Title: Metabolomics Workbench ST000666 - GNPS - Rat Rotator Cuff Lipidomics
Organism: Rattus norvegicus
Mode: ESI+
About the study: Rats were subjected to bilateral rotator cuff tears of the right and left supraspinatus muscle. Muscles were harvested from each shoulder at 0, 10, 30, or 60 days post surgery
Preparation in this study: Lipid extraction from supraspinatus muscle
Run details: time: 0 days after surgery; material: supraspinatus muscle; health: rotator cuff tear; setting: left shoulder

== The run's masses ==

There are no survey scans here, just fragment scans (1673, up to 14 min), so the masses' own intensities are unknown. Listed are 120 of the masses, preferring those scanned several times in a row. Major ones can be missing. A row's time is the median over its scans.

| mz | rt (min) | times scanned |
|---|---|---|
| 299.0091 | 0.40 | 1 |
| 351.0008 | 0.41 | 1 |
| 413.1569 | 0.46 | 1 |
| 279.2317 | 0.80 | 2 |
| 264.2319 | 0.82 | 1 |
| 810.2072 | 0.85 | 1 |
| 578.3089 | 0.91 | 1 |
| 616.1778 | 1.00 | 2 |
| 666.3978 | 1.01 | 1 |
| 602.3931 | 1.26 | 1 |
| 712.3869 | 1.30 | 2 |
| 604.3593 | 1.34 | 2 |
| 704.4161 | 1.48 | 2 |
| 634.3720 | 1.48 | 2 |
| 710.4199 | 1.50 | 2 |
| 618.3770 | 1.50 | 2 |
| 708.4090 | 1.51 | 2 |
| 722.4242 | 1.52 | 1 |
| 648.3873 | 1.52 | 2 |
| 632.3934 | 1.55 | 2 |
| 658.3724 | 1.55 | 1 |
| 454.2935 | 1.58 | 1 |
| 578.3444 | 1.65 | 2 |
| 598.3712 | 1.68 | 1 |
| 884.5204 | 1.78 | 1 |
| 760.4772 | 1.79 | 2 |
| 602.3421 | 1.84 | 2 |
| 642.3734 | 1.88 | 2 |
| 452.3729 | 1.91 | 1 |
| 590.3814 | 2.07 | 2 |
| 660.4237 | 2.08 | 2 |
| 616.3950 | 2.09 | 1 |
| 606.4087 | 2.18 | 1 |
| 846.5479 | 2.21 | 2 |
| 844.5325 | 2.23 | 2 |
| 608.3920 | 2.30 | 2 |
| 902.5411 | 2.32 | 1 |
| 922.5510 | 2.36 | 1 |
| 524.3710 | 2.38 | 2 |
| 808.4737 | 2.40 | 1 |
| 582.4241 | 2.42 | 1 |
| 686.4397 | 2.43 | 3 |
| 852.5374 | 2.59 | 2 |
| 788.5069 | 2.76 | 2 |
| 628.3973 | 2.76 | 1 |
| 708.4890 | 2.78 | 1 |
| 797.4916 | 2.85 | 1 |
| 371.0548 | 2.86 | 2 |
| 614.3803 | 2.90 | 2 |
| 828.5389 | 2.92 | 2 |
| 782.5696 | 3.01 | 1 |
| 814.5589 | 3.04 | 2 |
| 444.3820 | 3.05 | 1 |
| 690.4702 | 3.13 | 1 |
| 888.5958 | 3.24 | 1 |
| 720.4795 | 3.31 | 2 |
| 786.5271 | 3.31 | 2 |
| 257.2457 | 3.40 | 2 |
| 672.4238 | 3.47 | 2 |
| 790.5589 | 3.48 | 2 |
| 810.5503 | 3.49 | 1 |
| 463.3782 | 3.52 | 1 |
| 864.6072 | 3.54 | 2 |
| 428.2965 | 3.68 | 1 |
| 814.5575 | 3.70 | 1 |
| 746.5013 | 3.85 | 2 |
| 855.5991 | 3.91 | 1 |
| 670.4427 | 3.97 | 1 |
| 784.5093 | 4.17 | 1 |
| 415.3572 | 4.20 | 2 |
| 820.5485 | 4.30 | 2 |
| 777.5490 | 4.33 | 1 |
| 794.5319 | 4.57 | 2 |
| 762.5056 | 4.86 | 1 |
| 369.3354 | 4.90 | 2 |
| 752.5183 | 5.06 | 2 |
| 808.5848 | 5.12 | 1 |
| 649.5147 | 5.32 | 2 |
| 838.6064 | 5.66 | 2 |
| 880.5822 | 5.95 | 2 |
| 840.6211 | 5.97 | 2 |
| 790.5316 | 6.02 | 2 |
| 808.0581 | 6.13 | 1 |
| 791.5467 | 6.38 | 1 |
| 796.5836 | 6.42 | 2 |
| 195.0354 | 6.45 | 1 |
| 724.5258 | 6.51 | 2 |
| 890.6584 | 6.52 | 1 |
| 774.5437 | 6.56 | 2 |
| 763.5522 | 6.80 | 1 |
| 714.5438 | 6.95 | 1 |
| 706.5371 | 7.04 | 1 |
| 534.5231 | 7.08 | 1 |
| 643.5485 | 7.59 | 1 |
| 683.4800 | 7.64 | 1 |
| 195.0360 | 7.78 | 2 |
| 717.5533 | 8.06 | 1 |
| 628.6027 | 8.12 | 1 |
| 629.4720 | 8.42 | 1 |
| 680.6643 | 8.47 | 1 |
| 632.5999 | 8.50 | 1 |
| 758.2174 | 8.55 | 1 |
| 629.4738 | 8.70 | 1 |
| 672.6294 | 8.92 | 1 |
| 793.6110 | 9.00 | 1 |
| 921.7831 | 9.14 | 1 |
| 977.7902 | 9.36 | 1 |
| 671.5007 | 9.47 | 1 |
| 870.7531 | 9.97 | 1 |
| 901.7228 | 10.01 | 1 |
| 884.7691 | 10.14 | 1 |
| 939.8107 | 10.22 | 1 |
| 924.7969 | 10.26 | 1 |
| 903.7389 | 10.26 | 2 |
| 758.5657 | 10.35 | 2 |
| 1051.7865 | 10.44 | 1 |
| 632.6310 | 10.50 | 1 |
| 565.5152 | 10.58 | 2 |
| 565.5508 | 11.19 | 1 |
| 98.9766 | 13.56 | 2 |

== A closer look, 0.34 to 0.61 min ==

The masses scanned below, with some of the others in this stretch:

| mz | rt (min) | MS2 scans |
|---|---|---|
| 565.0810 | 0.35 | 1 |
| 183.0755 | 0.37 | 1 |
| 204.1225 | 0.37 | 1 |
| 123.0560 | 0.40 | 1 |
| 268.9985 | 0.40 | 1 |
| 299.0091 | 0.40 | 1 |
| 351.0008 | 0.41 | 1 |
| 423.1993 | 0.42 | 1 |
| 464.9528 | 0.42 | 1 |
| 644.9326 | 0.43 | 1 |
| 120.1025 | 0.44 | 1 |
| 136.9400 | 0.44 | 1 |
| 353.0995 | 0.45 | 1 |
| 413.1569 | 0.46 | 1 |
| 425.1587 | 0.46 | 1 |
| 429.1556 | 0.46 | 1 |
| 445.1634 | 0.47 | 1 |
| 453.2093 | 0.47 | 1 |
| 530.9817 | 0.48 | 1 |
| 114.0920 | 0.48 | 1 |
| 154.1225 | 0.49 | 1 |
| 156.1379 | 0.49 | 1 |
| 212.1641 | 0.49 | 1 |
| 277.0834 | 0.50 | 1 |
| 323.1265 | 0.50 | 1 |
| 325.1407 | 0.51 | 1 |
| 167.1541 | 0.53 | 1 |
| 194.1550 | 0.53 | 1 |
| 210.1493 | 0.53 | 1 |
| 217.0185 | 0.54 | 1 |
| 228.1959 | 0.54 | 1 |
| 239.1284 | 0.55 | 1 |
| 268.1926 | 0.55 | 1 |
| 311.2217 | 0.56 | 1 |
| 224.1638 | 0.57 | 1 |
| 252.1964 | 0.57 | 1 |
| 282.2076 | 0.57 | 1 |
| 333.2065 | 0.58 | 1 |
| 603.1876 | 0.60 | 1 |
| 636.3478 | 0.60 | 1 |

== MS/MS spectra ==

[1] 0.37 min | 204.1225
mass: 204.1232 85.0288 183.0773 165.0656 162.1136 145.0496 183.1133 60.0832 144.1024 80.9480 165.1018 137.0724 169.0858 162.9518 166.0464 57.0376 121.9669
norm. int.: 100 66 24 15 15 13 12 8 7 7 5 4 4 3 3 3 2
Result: Ion formula C9H18NO4+; adduct and structure open.
Peaks: 204.1232 precursor; 169.0858 C9H13O3+ loss of H2O + NH3; 145.0496 C6H9O4+ loss of C3H9N; 144.1024 C7H14NO2+ loss of C2H4O2; 85.0288 C4H5O2+

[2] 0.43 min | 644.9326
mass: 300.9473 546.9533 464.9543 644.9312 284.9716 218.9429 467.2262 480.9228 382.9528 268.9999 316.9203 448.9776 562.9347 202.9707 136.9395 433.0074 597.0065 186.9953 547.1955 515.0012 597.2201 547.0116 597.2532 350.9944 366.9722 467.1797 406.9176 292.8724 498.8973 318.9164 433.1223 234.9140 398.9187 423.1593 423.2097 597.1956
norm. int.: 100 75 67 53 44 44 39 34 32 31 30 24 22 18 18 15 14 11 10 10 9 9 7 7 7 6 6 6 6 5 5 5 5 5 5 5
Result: Reads as inorganic or metal-containing ion.

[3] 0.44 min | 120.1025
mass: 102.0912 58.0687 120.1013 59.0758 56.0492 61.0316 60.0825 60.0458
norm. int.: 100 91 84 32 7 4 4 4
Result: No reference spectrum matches. No formula scored well. Mass differences fit H2O to 102.0912.

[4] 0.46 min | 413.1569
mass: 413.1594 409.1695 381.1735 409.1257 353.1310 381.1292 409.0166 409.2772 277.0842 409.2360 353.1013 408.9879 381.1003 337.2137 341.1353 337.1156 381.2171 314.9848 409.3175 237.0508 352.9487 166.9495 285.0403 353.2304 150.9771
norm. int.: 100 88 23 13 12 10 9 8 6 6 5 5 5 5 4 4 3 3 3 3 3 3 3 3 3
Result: Tentative composition C21H26NaO7+. Some main peaks are unassigned, so the spectrum may be mixed.

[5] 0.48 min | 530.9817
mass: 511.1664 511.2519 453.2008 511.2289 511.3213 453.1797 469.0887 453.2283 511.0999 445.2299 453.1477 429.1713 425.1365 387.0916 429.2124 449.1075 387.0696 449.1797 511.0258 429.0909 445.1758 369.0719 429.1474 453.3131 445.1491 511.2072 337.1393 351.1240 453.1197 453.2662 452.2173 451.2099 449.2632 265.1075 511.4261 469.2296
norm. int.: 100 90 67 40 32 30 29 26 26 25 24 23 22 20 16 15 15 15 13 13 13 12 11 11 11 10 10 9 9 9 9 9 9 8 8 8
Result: Reads as inorganic or metal-containing ion. This scan alone may not settle the call.

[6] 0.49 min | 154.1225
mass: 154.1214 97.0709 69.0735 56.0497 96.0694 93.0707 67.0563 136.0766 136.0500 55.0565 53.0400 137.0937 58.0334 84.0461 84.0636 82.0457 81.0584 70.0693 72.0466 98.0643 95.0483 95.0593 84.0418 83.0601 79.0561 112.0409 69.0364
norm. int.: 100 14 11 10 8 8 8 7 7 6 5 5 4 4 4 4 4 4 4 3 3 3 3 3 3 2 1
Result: Tentative composition C9H16NO+.

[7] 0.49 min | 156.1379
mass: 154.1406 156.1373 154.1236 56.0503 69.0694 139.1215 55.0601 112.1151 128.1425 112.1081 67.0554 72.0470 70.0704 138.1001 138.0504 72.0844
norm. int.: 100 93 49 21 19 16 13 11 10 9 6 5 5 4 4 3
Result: Ion C9H18NO+, likely [M+H]+ of C9H17NO; structure open.

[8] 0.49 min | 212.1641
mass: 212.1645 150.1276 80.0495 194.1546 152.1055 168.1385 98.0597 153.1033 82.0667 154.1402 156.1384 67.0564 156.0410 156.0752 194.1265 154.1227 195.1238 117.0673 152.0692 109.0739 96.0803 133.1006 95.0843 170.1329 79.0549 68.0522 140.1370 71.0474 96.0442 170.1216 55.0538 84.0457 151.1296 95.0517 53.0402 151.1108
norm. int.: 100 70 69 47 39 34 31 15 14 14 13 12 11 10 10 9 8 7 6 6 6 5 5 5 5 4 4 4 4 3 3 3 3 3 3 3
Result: Ion C12H22NO2+, likely [M+H]+ of C12H21NO2; structure open.
Peaks: 212.1645 precursor; 194.1546 C12H20NO+ loss of H2O; 168.1385 C10H18NO+ loss of C2H4O; 156.1384 C9H18NO+ loss of C3H4O; 154.1227 C9H16NO+ loss of C3H6O; 150.1276 C10H16N+ loss of C2H6O2; 133.1006 C10H13+; 98.0597 C5H8NO+; 96.0803 C6H10N+; 96.0442 C5H6NO+; 80.0495 C5H6N+; 79.0549 C6H7+; 55.0538 C4H7+

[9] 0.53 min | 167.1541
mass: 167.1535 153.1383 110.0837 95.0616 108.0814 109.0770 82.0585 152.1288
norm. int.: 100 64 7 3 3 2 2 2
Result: Ion formula C10H19N2+; adduct and structure open.
Peaks: 167.1535 precursor; 153.1383 C9H17N2+ loss of CH2; 108.0814 C7H10N+ loss of C3H9N

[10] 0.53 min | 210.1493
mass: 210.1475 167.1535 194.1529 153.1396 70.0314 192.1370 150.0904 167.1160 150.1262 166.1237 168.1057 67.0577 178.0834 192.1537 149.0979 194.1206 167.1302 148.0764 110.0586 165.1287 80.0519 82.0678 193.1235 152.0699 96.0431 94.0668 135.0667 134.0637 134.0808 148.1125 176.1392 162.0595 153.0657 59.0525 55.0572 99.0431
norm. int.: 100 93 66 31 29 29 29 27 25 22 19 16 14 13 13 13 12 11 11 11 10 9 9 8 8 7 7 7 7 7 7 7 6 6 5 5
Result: Tentative composition C12H20NO2+.

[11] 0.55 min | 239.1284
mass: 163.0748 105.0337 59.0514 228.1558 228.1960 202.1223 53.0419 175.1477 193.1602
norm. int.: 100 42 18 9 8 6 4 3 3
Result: Ion C13H19O4+, likely [M+H]+ of C13H18O4; structure open. Class: Benzene and substituted derivatives.
Chance of each structure for C13H18O4 [M+H]+: 1-(2-hydroxypropoxy)propan-2-yl benzoate, CC(O)COCC(C)OC(=O)c1ccccc1, p=0.09; 3-(3-hydroxypropoxy)propyl benzoate, O=C(OCCCOCCCO)c1ccccc1, p=0.04; none of these, p=0.87
Peaks: 163.0748 C10H11O2+ loss of C3H8O2; 105.0337 C7H5O+

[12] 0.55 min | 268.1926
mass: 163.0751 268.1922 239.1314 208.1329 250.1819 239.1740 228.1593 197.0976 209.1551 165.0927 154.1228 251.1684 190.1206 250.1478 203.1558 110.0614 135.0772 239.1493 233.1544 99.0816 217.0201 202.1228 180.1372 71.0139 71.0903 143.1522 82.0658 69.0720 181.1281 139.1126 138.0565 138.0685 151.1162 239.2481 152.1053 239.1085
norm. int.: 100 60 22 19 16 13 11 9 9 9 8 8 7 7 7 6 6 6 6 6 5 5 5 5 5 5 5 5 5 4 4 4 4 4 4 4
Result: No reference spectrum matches. No formula scored well. Mass differences fit H2O to 250.1819. Small ions: 154.1228 C9H16NO+.

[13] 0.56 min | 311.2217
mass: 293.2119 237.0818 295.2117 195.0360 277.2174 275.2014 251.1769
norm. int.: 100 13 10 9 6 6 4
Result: Ion C18H31O4+, likely [M+H]+ of C18H30O4; structure open.
Peaks: 293.2119 C18H29O3+ loss of H2O; 275.2014 C18H27O2+ loss of 2 H2O

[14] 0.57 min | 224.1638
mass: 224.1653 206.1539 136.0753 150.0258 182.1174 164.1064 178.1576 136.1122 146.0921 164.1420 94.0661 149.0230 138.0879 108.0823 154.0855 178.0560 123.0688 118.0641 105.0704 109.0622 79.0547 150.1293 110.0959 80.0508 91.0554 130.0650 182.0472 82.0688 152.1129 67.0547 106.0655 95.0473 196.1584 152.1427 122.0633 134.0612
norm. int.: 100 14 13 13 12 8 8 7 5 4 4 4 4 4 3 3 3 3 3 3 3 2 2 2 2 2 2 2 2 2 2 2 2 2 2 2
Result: Ion formula C13H22NO2+; adduct and structure open.
Peaks: 224.1653 precursor; 206.1539 C13H20NO+ loss of H2O; 182.1174 C10H16NO2+ loss of C3H6; 164.1064 C10H14NO+ loss of C3H8O; 154.0855 C8H12NO2+ loss of C5H10; 152.1427 C10H18N+ loss of C3H4O2; 136.1122 C9H14N+ loss of C4H8O2; 136.0753 C8H10NO+ loss of C5H12O; 123.0688 C7H9NO+•; 110.0959 C7H12N+; 106.0655 C7H8N+; 105.0704 C8H9+; 94.0661 C6H8N+; 79.0547 C6H7+; 67.0547 C5H7+

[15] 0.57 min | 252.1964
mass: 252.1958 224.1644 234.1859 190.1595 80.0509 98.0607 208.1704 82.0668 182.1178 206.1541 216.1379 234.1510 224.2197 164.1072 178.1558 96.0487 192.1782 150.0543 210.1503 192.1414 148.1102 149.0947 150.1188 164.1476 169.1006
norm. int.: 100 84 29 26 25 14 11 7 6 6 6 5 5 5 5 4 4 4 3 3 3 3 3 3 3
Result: Tentative composition C15H26NO2+. This scan alone may not settle the call.
Peaks: 252.1958 precursor; 234.1859 C15H24NO+ loss of H2O; 224.1644 C13H22NO2+ loss of C2H4; 208.1704 C13H22NO+ loss of C2H4O; 206.1541 C13H20NO+ loss of C2H6O; 190.1595 C13H20N+ loss of C2H6O2; 182.1178 C10H16NO2+ loss of C5H10; 164.1072 C10H14NO+ loss of C5H12O; 98.0607 C5H8NO+

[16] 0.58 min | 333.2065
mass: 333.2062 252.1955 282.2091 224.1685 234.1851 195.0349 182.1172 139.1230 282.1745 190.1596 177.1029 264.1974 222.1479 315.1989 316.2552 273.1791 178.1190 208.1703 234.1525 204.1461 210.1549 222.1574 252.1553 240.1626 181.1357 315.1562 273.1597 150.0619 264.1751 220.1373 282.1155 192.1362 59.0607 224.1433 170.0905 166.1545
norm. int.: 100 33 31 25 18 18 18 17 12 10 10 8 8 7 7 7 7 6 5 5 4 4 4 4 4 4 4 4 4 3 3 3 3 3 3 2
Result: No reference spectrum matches. No formula scored well. Small ions: 139.1230 C8H15N2+, 59.0607 C2H7N2+.

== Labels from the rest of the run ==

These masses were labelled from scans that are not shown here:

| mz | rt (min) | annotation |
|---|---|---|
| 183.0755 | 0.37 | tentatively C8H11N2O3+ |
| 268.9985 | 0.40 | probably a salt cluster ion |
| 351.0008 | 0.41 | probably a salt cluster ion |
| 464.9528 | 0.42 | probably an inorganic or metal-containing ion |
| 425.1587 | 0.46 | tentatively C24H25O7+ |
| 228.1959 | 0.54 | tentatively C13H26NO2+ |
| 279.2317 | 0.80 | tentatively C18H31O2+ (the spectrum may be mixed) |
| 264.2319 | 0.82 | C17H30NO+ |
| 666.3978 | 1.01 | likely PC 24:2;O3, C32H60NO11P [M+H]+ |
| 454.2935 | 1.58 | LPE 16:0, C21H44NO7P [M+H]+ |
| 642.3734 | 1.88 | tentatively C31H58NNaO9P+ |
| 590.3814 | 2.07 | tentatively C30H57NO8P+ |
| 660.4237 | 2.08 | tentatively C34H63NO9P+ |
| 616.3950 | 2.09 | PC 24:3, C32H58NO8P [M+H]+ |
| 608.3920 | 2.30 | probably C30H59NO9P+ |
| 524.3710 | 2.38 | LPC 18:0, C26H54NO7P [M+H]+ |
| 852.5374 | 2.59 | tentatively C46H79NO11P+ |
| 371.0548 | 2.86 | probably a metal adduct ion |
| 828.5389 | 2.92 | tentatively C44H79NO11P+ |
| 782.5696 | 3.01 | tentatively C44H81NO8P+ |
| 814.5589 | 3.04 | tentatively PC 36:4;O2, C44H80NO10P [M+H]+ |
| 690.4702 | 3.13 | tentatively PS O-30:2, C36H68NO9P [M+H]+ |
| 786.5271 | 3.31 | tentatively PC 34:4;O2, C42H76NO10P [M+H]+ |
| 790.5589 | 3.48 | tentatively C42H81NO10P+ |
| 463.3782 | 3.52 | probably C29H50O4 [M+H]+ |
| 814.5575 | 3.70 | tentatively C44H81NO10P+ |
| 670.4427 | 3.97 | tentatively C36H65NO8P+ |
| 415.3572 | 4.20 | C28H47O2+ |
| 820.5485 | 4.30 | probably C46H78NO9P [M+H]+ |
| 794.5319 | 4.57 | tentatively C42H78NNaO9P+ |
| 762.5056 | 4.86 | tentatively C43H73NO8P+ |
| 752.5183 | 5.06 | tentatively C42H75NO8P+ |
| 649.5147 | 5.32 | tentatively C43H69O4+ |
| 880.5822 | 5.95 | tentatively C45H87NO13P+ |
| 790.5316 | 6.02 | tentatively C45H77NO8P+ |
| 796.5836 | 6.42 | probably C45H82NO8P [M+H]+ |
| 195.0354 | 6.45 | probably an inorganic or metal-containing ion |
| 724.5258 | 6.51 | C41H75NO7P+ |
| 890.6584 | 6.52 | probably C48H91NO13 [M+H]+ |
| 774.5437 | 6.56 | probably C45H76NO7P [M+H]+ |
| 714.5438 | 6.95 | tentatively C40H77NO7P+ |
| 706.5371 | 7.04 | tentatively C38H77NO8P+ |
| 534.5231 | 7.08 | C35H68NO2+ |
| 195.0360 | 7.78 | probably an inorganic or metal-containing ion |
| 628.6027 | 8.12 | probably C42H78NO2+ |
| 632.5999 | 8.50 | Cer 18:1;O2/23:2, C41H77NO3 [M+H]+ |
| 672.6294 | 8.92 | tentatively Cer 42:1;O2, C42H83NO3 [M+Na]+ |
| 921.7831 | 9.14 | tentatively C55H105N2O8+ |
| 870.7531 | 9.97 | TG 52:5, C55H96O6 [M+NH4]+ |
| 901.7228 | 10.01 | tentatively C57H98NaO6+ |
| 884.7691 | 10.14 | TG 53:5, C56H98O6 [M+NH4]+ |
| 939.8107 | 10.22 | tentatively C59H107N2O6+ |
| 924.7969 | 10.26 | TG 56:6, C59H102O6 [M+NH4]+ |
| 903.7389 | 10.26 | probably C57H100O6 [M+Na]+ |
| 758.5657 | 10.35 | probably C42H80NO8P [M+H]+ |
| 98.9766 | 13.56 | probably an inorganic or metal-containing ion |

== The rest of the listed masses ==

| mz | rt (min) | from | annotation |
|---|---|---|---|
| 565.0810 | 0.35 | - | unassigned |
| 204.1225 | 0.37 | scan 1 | C9H18NO4+ |
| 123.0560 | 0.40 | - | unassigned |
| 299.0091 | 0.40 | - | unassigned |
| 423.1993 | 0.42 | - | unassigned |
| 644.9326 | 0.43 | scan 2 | probably an inorganic or metal-containing ion |
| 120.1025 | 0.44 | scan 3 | unassigned |
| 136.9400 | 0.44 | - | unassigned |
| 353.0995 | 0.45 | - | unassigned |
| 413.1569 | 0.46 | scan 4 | tentatively C21H26NaO7+ (the spectrum may be mixed) |
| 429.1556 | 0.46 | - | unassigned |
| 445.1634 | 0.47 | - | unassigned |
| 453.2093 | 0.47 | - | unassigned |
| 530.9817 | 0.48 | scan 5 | probably an inorganic or metal-containing ion |
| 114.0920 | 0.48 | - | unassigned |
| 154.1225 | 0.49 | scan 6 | tentatively C9H16NO+ |
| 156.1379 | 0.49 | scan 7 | probably C9H17NO [M+H]+ |
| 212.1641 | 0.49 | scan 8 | probably C12H21NO2 [M+H]+ |
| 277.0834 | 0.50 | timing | probably [M+K]+ of the molecule that gives 239.1284 (C13H18O4) |
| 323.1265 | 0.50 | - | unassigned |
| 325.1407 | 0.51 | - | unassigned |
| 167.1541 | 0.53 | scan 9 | C10H19N2+ |
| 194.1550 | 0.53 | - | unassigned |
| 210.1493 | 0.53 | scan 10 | tentatively C12H20NO2+ |
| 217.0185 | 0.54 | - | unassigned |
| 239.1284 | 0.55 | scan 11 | probably C13H18O4 [M+H]+ |
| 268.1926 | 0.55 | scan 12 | unassigned |
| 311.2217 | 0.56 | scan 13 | probably C18H30O4 [M+H]+ |
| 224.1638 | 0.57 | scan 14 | C13H22NO2+ |
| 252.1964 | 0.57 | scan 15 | tentatively C15H26NO2+ |
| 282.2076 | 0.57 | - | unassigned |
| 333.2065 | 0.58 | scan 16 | unassigned |
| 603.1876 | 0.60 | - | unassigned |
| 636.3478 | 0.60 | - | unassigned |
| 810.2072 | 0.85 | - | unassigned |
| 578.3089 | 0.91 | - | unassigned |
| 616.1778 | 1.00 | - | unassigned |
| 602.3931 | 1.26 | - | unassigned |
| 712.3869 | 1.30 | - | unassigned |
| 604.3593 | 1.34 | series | likely an ethoxylated polymer, in a series 44.026 Da apart in neutral mass |
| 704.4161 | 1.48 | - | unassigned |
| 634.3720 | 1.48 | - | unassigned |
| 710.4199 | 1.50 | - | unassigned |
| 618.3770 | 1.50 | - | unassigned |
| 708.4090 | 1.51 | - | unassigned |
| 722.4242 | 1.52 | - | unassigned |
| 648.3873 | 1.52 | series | likely an ethoxylated polymer, in a series 44.026 Da apart in neutral mass |
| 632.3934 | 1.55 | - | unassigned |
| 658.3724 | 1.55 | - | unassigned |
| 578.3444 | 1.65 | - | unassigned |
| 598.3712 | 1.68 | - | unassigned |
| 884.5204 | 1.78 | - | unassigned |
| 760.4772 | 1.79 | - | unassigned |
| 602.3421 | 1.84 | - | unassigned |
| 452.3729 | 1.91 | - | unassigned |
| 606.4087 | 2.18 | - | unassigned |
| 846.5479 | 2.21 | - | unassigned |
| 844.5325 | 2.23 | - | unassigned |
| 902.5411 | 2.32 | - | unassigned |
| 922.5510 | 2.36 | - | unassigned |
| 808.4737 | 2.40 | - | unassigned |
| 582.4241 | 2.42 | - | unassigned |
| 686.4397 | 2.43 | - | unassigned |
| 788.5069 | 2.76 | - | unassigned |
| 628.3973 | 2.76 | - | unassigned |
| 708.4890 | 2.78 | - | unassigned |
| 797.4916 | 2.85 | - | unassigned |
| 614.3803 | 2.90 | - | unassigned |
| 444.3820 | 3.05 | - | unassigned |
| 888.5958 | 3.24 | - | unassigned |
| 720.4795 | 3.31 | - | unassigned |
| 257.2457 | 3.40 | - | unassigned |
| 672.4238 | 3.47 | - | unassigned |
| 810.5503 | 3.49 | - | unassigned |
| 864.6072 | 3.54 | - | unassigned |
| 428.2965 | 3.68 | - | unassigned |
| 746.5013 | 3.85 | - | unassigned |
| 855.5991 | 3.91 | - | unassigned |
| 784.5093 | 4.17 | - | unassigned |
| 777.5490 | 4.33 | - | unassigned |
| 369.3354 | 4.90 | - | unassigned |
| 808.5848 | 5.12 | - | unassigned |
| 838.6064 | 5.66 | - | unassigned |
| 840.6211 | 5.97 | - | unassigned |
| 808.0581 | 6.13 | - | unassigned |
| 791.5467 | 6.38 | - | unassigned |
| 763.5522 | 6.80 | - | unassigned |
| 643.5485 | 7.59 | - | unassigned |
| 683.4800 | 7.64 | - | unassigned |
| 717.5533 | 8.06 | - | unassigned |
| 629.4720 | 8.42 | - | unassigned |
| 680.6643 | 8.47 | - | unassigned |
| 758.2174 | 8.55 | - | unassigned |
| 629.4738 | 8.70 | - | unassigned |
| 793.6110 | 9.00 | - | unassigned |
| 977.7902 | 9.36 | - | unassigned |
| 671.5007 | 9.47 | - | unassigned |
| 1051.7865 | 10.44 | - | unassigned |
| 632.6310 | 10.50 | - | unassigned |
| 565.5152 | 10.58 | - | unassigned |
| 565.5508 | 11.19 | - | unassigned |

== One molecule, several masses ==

- At 0.55 min, 2 masses probably come from one molecule, C13H18O4: 239.1284 [M+H]+ and 277.0834 [M+K]+.